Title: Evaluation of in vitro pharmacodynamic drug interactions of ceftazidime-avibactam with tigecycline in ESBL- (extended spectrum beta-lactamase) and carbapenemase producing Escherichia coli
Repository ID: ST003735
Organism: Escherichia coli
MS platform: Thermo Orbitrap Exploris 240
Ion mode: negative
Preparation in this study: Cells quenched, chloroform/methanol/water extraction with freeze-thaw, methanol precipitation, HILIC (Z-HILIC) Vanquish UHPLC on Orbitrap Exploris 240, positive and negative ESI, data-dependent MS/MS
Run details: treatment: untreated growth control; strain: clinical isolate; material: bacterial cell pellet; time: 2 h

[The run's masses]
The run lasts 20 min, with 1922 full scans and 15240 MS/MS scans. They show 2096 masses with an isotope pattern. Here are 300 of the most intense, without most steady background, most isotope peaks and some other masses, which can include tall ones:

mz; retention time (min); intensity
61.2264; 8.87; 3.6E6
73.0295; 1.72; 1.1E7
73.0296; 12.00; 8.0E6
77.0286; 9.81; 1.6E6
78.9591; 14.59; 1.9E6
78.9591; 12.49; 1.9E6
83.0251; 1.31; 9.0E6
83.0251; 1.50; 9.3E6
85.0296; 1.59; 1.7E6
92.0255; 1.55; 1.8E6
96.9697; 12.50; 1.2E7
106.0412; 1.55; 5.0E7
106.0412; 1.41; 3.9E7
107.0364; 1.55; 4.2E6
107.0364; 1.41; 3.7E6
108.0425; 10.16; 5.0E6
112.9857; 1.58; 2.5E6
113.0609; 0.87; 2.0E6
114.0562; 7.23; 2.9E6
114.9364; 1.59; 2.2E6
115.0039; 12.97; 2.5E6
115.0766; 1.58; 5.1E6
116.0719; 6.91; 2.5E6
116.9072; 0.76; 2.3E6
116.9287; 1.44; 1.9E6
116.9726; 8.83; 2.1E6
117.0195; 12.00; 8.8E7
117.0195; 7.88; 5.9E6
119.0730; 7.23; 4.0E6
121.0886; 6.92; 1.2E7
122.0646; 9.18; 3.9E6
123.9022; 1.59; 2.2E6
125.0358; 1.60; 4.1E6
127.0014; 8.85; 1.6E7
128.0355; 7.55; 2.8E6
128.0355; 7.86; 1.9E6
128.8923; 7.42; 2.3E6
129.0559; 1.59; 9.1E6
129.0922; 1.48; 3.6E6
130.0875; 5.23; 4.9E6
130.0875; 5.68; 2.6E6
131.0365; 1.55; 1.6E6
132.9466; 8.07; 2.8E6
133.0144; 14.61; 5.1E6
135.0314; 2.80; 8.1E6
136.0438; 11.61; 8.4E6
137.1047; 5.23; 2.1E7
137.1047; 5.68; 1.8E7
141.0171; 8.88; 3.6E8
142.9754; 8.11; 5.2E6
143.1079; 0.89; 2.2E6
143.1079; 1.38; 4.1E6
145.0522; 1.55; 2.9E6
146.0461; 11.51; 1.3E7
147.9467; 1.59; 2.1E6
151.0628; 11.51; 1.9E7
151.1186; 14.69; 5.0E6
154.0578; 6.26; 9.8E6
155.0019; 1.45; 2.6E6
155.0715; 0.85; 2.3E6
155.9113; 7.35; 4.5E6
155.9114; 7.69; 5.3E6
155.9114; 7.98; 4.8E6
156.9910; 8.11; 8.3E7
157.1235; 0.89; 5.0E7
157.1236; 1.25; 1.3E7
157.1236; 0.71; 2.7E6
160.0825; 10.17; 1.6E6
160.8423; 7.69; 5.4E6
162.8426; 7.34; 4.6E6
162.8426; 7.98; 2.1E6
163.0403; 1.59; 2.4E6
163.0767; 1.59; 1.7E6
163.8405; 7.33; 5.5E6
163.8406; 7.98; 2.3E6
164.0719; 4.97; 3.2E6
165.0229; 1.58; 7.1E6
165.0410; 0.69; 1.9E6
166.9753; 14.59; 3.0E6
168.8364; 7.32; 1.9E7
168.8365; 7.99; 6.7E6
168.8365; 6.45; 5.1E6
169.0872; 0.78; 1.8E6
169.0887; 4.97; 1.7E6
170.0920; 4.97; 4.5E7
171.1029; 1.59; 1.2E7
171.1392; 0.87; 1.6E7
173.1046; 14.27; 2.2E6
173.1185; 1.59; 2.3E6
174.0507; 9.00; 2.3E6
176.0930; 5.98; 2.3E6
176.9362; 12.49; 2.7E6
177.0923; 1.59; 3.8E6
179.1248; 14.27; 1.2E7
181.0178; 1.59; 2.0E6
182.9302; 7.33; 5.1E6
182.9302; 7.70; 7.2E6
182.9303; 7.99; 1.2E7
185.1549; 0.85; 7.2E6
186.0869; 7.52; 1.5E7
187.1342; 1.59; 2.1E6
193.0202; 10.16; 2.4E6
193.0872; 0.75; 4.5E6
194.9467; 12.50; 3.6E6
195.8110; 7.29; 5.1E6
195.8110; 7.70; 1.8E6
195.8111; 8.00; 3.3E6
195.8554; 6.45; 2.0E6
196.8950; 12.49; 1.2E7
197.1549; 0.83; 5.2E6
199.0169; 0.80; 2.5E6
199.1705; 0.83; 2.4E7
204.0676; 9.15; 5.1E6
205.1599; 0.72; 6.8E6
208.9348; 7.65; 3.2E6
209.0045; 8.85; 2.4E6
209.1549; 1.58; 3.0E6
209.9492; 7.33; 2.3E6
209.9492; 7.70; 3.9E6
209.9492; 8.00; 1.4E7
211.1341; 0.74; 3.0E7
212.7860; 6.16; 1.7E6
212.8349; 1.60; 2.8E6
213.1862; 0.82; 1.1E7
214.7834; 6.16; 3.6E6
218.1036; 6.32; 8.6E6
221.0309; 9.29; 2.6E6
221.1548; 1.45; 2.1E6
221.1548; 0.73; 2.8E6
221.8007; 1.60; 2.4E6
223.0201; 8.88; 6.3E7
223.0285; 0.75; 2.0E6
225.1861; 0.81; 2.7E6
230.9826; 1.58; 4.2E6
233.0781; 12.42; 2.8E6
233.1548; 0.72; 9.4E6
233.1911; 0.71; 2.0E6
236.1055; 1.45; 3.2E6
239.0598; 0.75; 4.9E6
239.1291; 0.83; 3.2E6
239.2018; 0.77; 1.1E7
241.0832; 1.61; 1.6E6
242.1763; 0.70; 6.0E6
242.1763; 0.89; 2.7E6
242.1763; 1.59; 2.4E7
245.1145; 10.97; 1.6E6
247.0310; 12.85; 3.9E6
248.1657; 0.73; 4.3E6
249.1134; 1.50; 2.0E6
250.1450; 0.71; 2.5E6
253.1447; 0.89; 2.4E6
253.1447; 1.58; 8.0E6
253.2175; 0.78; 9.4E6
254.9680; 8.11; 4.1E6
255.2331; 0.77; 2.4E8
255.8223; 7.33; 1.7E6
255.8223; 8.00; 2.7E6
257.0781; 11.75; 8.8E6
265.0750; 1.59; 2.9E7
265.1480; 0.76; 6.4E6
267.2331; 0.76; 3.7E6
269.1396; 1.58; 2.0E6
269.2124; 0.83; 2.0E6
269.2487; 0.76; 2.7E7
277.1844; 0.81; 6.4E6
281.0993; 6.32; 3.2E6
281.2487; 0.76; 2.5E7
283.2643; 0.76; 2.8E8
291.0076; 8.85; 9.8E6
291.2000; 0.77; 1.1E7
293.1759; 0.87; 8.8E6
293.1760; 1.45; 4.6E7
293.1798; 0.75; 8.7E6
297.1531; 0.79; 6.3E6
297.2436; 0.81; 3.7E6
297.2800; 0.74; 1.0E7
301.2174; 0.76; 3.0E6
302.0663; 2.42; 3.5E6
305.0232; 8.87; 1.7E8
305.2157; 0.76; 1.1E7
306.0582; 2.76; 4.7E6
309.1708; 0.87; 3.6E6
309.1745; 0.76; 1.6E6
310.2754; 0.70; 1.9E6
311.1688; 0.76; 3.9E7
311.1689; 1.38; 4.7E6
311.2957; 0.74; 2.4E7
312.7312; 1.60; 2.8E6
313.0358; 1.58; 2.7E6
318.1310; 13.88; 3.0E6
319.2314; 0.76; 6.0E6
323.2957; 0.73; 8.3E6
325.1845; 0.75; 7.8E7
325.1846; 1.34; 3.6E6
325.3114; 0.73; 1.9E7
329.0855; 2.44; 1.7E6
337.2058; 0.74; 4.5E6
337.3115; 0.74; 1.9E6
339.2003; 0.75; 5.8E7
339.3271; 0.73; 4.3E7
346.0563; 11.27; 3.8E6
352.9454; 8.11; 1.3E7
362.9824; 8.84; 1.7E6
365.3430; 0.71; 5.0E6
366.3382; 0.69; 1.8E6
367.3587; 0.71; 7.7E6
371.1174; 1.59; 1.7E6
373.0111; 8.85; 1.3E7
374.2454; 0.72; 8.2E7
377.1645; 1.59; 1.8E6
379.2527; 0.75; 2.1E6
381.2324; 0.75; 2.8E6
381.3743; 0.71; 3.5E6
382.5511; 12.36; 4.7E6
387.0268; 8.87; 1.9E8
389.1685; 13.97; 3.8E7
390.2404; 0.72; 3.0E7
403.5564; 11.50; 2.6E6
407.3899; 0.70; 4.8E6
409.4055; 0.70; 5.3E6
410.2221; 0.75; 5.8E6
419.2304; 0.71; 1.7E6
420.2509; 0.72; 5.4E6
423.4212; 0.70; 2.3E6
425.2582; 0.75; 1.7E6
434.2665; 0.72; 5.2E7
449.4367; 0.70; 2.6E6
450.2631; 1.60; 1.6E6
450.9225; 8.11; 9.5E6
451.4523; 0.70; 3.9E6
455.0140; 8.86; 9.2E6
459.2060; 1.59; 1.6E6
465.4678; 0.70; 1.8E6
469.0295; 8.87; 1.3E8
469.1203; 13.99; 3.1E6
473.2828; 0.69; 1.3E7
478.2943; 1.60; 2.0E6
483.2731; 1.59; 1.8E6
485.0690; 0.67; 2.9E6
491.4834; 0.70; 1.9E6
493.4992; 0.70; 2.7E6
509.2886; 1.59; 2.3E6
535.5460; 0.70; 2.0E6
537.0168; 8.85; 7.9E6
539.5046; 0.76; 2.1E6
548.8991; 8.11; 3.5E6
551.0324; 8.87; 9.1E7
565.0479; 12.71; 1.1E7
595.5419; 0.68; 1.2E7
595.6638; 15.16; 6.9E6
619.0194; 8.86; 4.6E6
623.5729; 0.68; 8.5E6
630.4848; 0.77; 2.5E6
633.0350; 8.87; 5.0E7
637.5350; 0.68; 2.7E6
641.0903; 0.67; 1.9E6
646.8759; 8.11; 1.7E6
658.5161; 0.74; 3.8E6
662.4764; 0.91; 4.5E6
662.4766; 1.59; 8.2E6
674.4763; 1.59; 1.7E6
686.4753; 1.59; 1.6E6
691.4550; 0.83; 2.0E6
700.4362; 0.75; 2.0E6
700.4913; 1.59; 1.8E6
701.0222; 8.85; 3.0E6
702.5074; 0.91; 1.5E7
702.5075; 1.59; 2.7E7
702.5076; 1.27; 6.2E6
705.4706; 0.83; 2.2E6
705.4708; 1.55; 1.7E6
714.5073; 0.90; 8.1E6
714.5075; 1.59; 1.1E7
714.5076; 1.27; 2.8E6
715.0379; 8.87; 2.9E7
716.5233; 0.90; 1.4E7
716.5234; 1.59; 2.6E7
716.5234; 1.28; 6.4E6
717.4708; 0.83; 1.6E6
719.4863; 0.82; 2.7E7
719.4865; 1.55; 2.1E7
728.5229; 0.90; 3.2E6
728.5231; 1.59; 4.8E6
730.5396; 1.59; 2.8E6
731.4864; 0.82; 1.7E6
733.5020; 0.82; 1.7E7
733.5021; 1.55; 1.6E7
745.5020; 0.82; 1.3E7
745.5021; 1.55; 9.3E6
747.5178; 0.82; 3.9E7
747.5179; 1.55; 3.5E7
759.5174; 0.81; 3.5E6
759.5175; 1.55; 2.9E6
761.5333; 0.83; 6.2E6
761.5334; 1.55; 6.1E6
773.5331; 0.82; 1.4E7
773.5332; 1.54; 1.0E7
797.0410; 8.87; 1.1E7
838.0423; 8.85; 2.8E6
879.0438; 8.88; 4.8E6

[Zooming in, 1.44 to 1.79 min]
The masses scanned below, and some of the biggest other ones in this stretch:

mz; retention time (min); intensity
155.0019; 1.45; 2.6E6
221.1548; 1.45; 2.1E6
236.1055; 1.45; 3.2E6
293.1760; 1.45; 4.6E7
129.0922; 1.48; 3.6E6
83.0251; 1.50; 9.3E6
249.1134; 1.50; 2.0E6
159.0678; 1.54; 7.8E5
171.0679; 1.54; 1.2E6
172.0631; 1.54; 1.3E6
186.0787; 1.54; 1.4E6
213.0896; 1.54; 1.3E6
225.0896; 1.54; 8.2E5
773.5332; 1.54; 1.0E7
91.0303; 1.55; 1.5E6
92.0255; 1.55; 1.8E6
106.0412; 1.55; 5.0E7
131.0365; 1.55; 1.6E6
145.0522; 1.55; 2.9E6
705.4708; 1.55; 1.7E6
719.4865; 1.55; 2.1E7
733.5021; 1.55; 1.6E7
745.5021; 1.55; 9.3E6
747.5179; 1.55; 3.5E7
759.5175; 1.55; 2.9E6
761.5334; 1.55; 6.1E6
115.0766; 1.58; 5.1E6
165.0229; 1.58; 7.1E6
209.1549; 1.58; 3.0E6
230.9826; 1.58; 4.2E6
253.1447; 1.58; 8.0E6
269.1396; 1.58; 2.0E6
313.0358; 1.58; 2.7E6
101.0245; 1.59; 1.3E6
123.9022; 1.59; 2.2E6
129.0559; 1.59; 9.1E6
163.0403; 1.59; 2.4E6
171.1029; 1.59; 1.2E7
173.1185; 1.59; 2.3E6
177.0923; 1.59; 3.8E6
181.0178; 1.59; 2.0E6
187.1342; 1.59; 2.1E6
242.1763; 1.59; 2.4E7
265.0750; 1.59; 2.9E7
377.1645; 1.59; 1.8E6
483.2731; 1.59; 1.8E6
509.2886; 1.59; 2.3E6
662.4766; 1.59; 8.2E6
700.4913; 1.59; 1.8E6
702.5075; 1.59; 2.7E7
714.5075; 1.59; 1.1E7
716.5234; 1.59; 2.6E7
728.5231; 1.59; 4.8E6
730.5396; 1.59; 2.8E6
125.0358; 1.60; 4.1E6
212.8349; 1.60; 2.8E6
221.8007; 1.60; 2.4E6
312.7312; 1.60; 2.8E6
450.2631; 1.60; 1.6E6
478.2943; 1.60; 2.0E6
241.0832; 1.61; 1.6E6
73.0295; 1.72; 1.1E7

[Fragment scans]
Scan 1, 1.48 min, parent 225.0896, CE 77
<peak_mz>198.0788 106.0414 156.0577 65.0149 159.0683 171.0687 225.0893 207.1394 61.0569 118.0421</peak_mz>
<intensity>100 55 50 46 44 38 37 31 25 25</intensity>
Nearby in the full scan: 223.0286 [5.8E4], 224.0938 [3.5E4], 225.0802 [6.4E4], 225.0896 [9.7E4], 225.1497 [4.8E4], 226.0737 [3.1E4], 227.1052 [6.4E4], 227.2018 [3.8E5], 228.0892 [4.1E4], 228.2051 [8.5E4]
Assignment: Likely formula C11H10N6 ([M-H]-, ion C11H9N6-). Estimated probability 0.93.
Annotated peaks:
- m/z 225.0893 C11H9N6- precursor
- m/z 198.0788 C10H8N5-
- m/z 171.0687 C9H7N4-
- m/z 159.0683 C8H7N4-
- m/z 156.0577 C9H6N3-
- m/z 118.0421 C6H4N3-
- m/z 106.0414 C5H4N3-
- m/z 65.0149 C3HN2-

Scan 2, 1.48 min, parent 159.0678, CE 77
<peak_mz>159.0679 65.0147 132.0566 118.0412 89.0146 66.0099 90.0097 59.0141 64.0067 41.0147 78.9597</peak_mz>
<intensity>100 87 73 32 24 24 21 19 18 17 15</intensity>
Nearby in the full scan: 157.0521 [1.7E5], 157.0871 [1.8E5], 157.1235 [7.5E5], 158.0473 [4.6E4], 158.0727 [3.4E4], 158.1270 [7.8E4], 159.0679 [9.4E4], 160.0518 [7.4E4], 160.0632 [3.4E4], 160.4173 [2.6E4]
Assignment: Ion formula C8H7N4-; adduct and structure open. Estimated probability 1.00.
Annotated peaks:
- m/z 159.0679 C8H7N4- precursor
- m/z 132.0566 C7H6N3-
- m/z 118.0412 C6H4N3-
- m/z 90.0097 C4N3-
- m/z 65.0147 C3HN2-
- m/z 64.0067 C3N2-•

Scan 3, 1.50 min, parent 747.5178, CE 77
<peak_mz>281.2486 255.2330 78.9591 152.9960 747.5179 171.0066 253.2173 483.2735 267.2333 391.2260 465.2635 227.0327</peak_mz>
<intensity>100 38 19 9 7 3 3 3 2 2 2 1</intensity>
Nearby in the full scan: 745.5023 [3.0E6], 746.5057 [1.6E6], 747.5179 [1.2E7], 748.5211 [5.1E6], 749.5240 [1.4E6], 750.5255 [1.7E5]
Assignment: PG 16:0_18:1, C40H77O10P, [M-H]-; phosphatidylglycerol (or its isomer BMP) by its class-specific fragments.
Annotated peaks:
- m/z 747.5179 C40H76O10P- precursor
- m/z 281.2486 C18H33O2-
- m/z 255.2330 C16H31O2-
- m/z 152.9960 C3H6O5P-
- m/z 78.9591 O3P-

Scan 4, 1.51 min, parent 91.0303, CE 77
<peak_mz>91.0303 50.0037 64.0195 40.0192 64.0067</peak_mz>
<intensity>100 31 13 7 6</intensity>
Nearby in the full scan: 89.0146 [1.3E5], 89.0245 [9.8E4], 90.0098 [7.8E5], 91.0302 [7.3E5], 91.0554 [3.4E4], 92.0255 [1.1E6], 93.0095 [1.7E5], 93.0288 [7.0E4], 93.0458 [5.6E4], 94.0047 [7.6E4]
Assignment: Ion formula C5H3N2-; adduct and structure open. Estimated probability 1.00.
Annotated peaks:
- m/z 91.0303 C5H3N2- precursor
- m/z 64.0195 C4H2N-
- m/z 64.0067 C3N2-•
- m/z 50.0037 C3N-

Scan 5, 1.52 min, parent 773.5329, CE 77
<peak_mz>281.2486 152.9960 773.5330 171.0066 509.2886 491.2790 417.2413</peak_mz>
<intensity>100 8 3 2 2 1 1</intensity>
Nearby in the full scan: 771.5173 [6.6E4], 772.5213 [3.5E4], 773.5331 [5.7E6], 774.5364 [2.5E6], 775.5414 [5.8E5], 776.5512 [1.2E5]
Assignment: phosphatidylglycerol (or its isomer BMP); PG 18:1_18:1; C42H79O10P; [M-H]-.
Annotated peaks:
- m/z 773.5330 C42H78O10P- precursor
- m/z 281.2486 C18H33O2-
- m/z 152.9960 C3H6O5P-

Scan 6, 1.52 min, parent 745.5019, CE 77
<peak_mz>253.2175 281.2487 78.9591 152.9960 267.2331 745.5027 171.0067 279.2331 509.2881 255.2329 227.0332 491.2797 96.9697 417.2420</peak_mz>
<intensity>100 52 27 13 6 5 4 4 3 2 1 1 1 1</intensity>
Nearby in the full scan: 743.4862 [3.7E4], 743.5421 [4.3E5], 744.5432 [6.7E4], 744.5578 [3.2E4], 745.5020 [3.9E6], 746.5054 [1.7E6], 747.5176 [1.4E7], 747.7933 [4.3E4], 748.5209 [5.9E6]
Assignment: Lipid: PG 16:1_18:1 (C40H75O10P, [M-H]-). Double-bond positions are not determined.
Annotated peaks:
- m/z 745.5027 C40H74O10P- precursor
- m/z 281.2487 C18H33O2-
- m/z 267.2331 C17H31O2-
- m/z 253.2175 C16H29O2-
- m/z 152.9960 C3H6O5P-
- m/z 78.9591 O3P-

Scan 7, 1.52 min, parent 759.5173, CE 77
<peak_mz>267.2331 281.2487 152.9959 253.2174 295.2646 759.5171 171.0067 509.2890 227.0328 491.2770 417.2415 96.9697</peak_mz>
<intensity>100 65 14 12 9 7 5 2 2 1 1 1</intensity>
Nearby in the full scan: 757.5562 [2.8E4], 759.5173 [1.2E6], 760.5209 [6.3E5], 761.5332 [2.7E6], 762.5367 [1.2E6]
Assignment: phosphatidylglycerol (or its isomer BMP); PG 17:1_18:1; C41H77O10P; [M-H]-. Double-bond positions are not determined.
Annotated peaks:
- m/z 759.5171 C41H76O10P- precursor
- m/z 295.2646 C19H35O2-
- m/z 281.2487 C18H33O2-
- m/z 267.2331 C17H31O2-
- m/z 253.2174 C16H29O2-
- m/z 171.0067 C3H8O6P-
- m/z 152.9959 C3H6O5P-

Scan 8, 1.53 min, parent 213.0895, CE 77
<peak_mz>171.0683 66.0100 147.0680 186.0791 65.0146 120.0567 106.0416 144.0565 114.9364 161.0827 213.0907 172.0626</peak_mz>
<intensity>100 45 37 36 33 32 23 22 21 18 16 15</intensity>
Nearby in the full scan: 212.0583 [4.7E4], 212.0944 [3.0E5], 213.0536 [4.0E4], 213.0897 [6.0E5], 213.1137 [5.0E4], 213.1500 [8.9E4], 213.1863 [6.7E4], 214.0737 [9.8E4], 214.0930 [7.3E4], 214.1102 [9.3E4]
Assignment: Likely formula C10H10N6 ([M-H]-, ion C10H9N6-). Estimated probability 0.93.
Annotated peaks:
- m/z 213.0907 C10H9N6- precursor
- m/z 186.0791 C9H8N5-
- m/z 172.0626 C8H6N5-
- m/z 171.0683 C9H7N4-
- m/z 147.0680 C7H7N4-
- m/z 144.0565 C8H6N3-
- m/z 120.0567 C6H6N3-
- m/z 106.0416 C5H4N3-
- m/z 65.0146 C3HN2-

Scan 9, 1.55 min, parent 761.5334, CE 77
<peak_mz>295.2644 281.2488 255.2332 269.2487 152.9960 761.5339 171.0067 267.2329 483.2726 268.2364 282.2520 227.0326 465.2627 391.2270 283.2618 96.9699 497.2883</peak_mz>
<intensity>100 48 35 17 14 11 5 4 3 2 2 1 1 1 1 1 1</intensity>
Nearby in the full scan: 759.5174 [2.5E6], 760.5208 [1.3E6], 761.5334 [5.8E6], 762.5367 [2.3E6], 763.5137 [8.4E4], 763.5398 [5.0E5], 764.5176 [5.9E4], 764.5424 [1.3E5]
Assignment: Level 3: PG 35:1 | C41H79O10P | [M-H]-. Only the total of carbons and double bonds is known.
Annotated peaks:
- m/z 761.5339 C41H78O10P- precursor
- m/z 295.2644 C19H35O2-
- m/z 281.2488 C18H33O2-
- m/z 269.2487 C17H33O2-
- m/z 267.2329 C17H31O2-
- m/z 255.2332 C16H31O2-
- m/z 171.0067 C3H8O6P-
- m/z 152.9960 C3H6O5P-

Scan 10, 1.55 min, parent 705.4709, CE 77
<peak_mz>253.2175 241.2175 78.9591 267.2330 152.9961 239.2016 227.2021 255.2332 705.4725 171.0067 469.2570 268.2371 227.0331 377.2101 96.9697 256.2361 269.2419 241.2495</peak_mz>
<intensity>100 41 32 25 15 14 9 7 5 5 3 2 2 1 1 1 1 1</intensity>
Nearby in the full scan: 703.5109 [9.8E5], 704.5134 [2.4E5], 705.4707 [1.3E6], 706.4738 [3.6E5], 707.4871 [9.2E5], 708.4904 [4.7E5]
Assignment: phosphatidylglycerol (or its isomer BMP); PG 15:0_16:1; C37H71O10P; [M-H]-. Chain lengths come from the fragments; sn-positions and double-bond positions are open.
Annotated peaks:
- m/z 705.4725 C37H70O10P- precursor
- m/z 267.2330 C17H31O2-
- m/z 255.2332 C16H31O2-
- m/z 253.2175 C16H29O2-
- m/z 241.2175 C15H29O2-
- m/z 239.2016 C15H27O2-
- m/z 227.2021 C14H27O2-
- m/z 171.0067 C3H8O6P-
- m/z 152.9961 C3H6O5P-
- m/z 78.9591 O3P-

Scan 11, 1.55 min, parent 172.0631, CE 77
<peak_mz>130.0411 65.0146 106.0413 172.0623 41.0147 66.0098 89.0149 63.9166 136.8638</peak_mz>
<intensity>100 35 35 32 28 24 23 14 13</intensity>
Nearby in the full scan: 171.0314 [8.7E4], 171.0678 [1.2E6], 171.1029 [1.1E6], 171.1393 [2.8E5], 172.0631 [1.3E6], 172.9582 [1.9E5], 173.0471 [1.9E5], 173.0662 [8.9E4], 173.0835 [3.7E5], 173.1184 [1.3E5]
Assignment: Likely formula C8H7N5 ([M-H]-, ion C8H6N5-). Estimated probability 0.96.
Annotated peaks:
- m/z 172.0623 C8H6N5- precursor
- m/z 130.0411 C7H4N3-
- m/z 106.0413 C5H4N3-
- m/z 65.0146 C3HN2-
Structure candidates for C8H7N5 [M-H]-, most likely first:
- 2,6-diamino-4-methylpyridine-3,5-dicarbonitrile, Cc1c(C#N)c(N)nc(N)c1C#N 0.19
- other 0.81

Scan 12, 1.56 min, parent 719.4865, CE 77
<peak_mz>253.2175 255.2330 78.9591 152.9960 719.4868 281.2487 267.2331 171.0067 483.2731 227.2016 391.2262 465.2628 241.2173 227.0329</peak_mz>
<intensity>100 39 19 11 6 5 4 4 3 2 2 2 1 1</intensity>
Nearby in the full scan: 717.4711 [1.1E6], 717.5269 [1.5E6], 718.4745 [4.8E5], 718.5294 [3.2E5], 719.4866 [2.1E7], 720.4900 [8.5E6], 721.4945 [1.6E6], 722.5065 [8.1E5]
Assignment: Fragments are those of a phosphatidylglycerol (or its isomer BMP). Mass fits PG 16:0_16:1, C38H73O10P, as [M-H]-.
Annotated peaks:
- m/z 719.4868 C38H72O10P- precursor
- m/z 281.2487 C18H33O2-
- m/z 255.2330 C16H31O2-
- m/z 253.2175 C16H29O2-
- m/z 152.9960 C3H6O5P-
- m/z 78.9591 O3P-

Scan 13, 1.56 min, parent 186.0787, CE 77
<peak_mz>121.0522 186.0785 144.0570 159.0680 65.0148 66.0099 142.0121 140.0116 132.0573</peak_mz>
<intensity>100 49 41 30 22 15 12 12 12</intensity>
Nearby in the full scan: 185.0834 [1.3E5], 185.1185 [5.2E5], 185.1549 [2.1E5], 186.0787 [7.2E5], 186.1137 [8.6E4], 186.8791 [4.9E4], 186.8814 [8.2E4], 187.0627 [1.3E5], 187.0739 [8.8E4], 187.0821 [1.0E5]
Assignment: Ion formula C9H8N5-; adduct and structure open. Estimated probability 0.99.
Annotated peaks:
- m/z 186.0785 C9H8N5- precursor
- m/z 159.0680 C8H7N4-
- m/z 144.0570 C8H6N3-
- m/z 132.0573 C7H6N3-
- m/z 121.0522 C5H5N4-
- m/z 65.0148 C3HN2-

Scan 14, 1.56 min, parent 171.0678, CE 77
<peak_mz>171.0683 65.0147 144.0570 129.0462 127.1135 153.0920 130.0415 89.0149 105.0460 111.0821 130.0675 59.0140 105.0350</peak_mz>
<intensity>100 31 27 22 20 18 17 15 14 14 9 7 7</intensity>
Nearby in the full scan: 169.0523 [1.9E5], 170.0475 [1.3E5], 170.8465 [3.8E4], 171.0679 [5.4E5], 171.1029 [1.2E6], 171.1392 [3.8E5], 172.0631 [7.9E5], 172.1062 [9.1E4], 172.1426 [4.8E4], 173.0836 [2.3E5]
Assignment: Likely formula C9H8N4 ([M-H]-, ion C9H7N4-). Estimated probability 0.97.
Annotated peaks:
- m/z 171.0683 C9H7N4- precursor
- m/z 144.0570 C8H6N3-
- m/z 130.0415 C7H4N3-
- m/z 129.0462 C8H5N2-
- m/z 105.0460 C6H5N2-
- m/z 65.0147 C3HN2-
Structure candidates for C9H8N4 [M-H]-, most likely first:
- 2-amino-4,6-dimethylpyridine-3,5-dicarbonitrile, Cc1nc(N)c(C#N)c(C)c1C#N 0.28
- 3,3-bis(cyanomethyl)pentanedinitrile, N#CCC(CC#N)(CC#N)CC#N 0.03
- other 0.69

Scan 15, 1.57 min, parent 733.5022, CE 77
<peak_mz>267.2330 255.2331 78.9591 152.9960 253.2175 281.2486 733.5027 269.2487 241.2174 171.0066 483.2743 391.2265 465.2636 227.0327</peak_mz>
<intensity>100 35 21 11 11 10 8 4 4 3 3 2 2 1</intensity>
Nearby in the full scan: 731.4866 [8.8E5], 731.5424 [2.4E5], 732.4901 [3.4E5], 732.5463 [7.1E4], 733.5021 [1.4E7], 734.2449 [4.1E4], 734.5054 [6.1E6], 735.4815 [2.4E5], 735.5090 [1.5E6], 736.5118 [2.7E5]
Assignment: PG 16:0_17:1, C39H75O10P, [M-H]-; phosphatidylglycerol (or its isomer BMP) by its class-specific fragments. Chain lengths come from the fragments; sn-positions and double-bond positions are open.
Annotated peaks:
- m/z 733.5027 C39H74O10P- precursor
- m/z 281.2486 C18H33O2-
- m/z 269.2487 C17H33O2-
- m/z 267.2330 C17H31O2-
- m/z 255.2331 C16H31O2-
- m/z 253.2175 C16H29O2-
- m/z 152.9960 C3H6O5P-
- m/z 78.9591 O3P-

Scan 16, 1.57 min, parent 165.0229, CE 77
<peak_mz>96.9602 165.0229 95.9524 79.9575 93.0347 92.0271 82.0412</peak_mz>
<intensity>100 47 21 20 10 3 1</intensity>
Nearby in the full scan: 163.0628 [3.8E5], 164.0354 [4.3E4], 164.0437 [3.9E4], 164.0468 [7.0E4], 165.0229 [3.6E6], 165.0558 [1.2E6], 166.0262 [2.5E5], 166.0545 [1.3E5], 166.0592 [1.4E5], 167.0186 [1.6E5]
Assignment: Ion formula C5H9O4S-; adduct and structure open. Estimated probability 1.00.
Annotated peaks:
- m/z 165.0229 C5H9O4S- precursor
- m/z 96.9602 HO4S-

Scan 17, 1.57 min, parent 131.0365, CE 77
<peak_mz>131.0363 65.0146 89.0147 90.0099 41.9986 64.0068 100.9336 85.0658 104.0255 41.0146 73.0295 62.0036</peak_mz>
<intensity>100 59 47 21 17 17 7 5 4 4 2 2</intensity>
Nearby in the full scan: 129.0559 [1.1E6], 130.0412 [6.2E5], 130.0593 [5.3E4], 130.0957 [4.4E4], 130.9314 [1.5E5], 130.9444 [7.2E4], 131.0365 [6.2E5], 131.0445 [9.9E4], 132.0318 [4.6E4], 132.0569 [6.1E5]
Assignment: Ion formula C6H3N4-; adduct and structure open. Estimated probability 1.00.
Annotated peaks:
- m/z 131.0363 C6H3N4- precursor
- m/z 90.0099 C4N3-
- m/z 65.0146 C3HN2-
- m/z 64.0068 C3N2-•

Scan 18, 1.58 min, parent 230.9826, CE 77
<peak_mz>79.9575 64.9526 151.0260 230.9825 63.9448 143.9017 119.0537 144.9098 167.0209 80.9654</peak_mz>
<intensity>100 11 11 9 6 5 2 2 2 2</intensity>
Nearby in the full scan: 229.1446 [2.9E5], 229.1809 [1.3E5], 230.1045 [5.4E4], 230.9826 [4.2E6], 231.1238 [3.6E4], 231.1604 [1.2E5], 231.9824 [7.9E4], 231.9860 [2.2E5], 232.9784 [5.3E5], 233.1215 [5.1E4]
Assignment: Likely formula C5H12O4S3 ([M-H]-, ion C5H11O4S3-). Estimated probability 1.00. Class: Sulfenyl compounds.
Annotated peaks:
- m/z 230.9825 C5H11O4S3- precursor
- m/z 151.0260 C5H11OS2-
- m/z 64.9526 HS2-

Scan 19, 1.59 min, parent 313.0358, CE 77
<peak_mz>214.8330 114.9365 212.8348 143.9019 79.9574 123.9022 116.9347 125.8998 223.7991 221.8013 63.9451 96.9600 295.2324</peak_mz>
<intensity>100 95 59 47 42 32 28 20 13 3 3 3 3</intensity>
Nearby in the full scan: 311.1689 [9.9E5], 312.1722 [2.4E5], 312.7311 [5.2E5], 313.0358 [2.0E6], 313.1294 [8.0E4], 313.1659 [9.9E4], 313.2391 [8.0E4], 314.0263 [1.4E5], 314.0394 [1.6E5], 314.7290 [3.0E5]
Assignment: Reads as inorganic or metal-containing ion. Estimated probability 0.65.

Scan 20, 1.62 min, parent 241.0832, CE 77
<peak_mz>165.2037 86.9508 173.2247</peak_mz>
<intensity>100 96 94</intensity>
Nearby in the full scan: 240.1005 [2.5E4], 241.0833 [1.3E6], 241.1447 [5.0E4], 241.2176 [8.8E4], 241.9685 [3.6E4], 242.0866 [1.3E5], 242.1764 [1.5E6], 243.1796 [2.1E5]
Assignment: Ion formula probably C10H13N2O5-.

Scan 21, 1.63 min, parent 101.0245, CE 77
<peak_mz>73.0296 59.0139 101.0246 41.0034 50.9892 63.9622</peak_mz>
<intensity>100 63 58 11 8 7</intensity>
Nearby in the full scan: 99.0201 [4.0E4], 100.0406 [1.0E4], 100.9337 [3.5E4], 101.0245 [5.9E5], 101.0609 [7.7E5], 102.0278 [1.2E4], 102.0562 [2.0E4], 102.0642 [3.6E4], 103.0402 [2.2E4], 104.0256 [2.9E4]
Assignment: Ion formula C4H5O3-; adduct and structure open. Estimated probability 0.99.
Annotated peaks:
- m/z 101.0246 C4H5O3- precursor
- m/z 73.0296 C3H5O2-
- m/z 59.0139 C2H3O2-
- m/z 41.0034 C2HO-

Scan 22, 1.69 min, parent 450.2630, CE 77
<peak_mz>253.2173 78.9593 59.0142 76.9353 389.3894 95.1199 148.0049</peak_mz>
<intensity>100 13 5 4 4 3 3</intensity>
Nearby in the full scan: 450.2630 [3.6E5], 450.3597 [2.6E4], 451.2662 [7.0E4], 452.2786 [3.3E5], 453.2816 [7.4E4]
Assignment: Likely formula C21H42NO7P ([M-H]-, ion C21H41NO7P-). Estimated probability 0.99.
Annotated peaks:
- m/z 253.2173 C16H29O2-
- m/z 78.9593 O3P-
- m/z 59.0142 C2H3O2-

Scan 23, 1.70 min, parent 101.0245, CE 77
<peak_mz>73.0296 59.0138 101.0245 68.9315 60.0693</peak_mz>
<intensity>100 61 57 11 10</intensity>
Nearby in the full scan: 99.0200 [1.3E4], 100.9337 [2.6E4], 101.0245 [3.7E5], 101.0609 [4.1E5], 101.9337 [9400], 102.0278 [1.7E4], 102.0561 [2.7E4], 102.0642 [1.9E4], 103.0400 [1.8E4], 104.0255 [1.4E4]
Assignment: Likely formula C4H6O3 ([M-H]-, ion C4H5O3-). Estimated probability 0.84. The spectrum may be mixed.
Annotated peaks:
- m/z 101.0245 C4H5O3- precursor
- m/z 73.0296 C3H5O2-
- m/z 59.0138 C2H3O2-

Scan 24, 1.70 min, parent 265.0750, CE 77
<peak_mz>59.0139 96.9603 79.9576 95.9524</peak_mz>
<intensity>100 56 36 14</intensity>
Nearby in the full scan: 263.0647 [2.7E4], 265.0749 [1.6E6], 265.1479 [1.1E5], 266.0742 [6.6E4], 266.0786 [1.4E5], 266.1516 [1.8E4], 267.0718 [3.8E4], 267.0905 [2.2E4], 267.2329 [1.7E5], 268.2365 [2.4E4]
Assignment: Ion formula probably C10H17O6S-. A better scan would help confirm this. Estimated probability 0.89.
Annotated peaks:
- m/z 96.9603 HO4S-
- m/z 59.0139 C2H3O2-

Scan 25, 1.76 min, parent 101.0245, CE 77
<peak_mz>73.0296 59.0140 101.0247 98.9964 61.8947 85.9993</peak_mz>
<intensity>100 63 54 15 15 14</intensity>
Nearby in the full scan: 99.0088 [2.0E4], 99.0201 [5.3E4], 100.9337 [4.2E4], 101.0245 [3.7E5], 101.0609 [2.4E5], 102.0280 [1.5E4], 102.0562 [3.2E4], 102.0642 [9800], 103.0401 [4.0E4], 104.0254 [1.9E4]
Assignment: Likely formula C4H6O3 ([M-H]-, ion C4H5O3-). Estimated probability 0.81.
Annotated peaks:
- m/z 101.0247 C4H5O3- precursor
- m/z 73.0296 C3H5O2-
- m/z 59.0140 C2H3O2-
Structure candidates for C4H6O3 [M-H]-, most likely first:
- C=C(O)C(=O)CO (in silico) 0.12
- 2-Oxobutyric acid, CCC(=O)C(=O)O 0.04
- other 0.84

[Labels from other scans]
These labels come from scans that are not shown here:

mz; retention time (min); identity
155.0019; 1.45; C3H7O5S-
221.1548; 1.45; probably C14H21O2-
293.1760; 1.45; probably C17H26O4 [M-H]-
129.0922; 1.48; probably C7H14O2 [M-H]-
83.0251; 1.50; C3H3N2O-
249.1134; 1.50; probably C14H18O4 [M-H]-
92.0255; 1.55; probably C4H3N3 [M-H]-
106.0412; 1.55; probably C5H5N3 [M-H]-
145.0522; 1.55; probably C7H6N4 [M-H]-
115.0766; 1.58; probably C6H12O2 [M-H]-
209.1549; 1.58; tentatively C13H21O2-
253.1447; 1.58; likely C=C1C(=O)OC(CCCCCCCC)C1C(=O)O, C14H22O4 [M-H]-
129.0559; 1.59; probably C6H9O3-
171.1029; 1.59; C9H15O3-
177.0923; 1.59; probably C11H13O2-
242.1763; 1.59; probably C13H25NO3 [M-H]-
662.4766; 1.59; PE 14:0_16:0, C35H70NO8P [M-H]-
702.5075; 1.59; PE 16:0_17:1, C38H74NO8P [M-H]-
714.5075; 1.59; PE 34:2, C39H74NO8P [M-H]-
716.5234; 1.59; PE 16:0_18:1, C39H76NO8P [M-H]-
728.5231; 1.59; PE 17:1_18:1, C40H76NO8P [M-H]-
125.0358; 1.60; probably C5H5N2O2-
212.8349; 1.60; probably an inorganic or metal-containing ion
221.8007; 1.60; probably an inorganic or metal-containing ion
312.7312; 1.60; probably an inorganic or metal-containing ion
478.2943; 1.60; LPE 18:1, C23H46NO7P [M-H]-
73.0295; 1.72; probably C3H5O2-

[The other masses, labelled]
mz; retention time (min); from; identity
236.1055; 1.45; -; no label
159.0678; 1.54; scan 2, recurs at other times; C8H7N4- (perhaps background, or a peak's tail)
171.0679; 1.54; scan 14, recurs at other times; probably C9H8N4 [M-H]- (perhaps background, or a peak's tail)
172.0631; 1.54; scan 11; probably C8H7N5 [M-H]-
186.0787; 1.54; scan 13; C9H8N5-
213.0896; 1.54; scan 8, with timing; probably [2M-H]- of the molecule that gives 106.0412 (C5H5N3)
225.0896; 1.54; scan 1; probably C11H10N6 [M-H]-
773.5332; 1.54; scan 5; PG 18:1_18:1 or its isomer BMP, C42H79O10P [M-H]-
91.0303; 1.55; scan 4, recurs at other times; C5H3N2- (perhaps background, or a peak's tail)
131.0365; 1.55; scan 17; C6H3N4-
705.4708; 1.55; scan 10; PG 15:0_16:1 or its isomer BMP, C37H71O10P [M-H]-
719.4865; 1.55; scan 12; PG 16:0_16:1 or its isomer BMP, C38H73O10P [M-H]-
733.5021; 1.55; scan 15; PG 16:0_17:1 or its isomer BMP, C39H75O10P [M-H]-
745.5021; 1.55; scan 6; PG 16:1_18:1 or its isomer BMP, C40H75O10P [M-H]-
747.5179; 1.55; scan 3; PG 16:0_18:1 or its isomer BMP, C40H77O10P [M-H]-
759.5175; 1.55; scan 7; PG 17:1_18:1 or its isomer BMP, C41H77O10P [M-H]-
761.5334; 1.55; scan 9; PG 35:1 or its isomer BMP, C41H79O10P [M-H]-
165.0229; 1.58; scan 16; C5H9O4S-
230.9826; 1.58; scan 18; probably C5H12O4S3 [M-H]-
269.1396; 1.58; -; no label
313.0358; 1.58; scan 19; probably an inorganic or metal-containing ion
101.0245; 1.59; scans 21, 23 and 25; probably C4H6O3 [M-H]- (the spectrum may be mixed)
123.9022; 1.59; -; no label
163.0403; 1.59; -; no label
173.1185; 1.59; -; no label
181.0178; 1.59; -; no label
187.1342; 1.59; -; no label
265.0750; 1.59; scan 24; tentatively C10H17O6S-
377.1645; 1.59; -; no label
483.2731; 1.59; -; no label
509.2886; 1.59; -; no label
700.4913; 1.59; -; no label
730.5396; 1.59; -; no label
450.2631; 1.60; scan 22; probably C21H42NO7P [M-H]-
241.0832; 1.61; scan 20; tentatively C10H13N2O5-

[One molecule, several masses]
- At 1.55 min, 2 masses probably come from one molecule, C5H5N3: 106.0412 [M-H]- and 213.0896 [2M-H]-.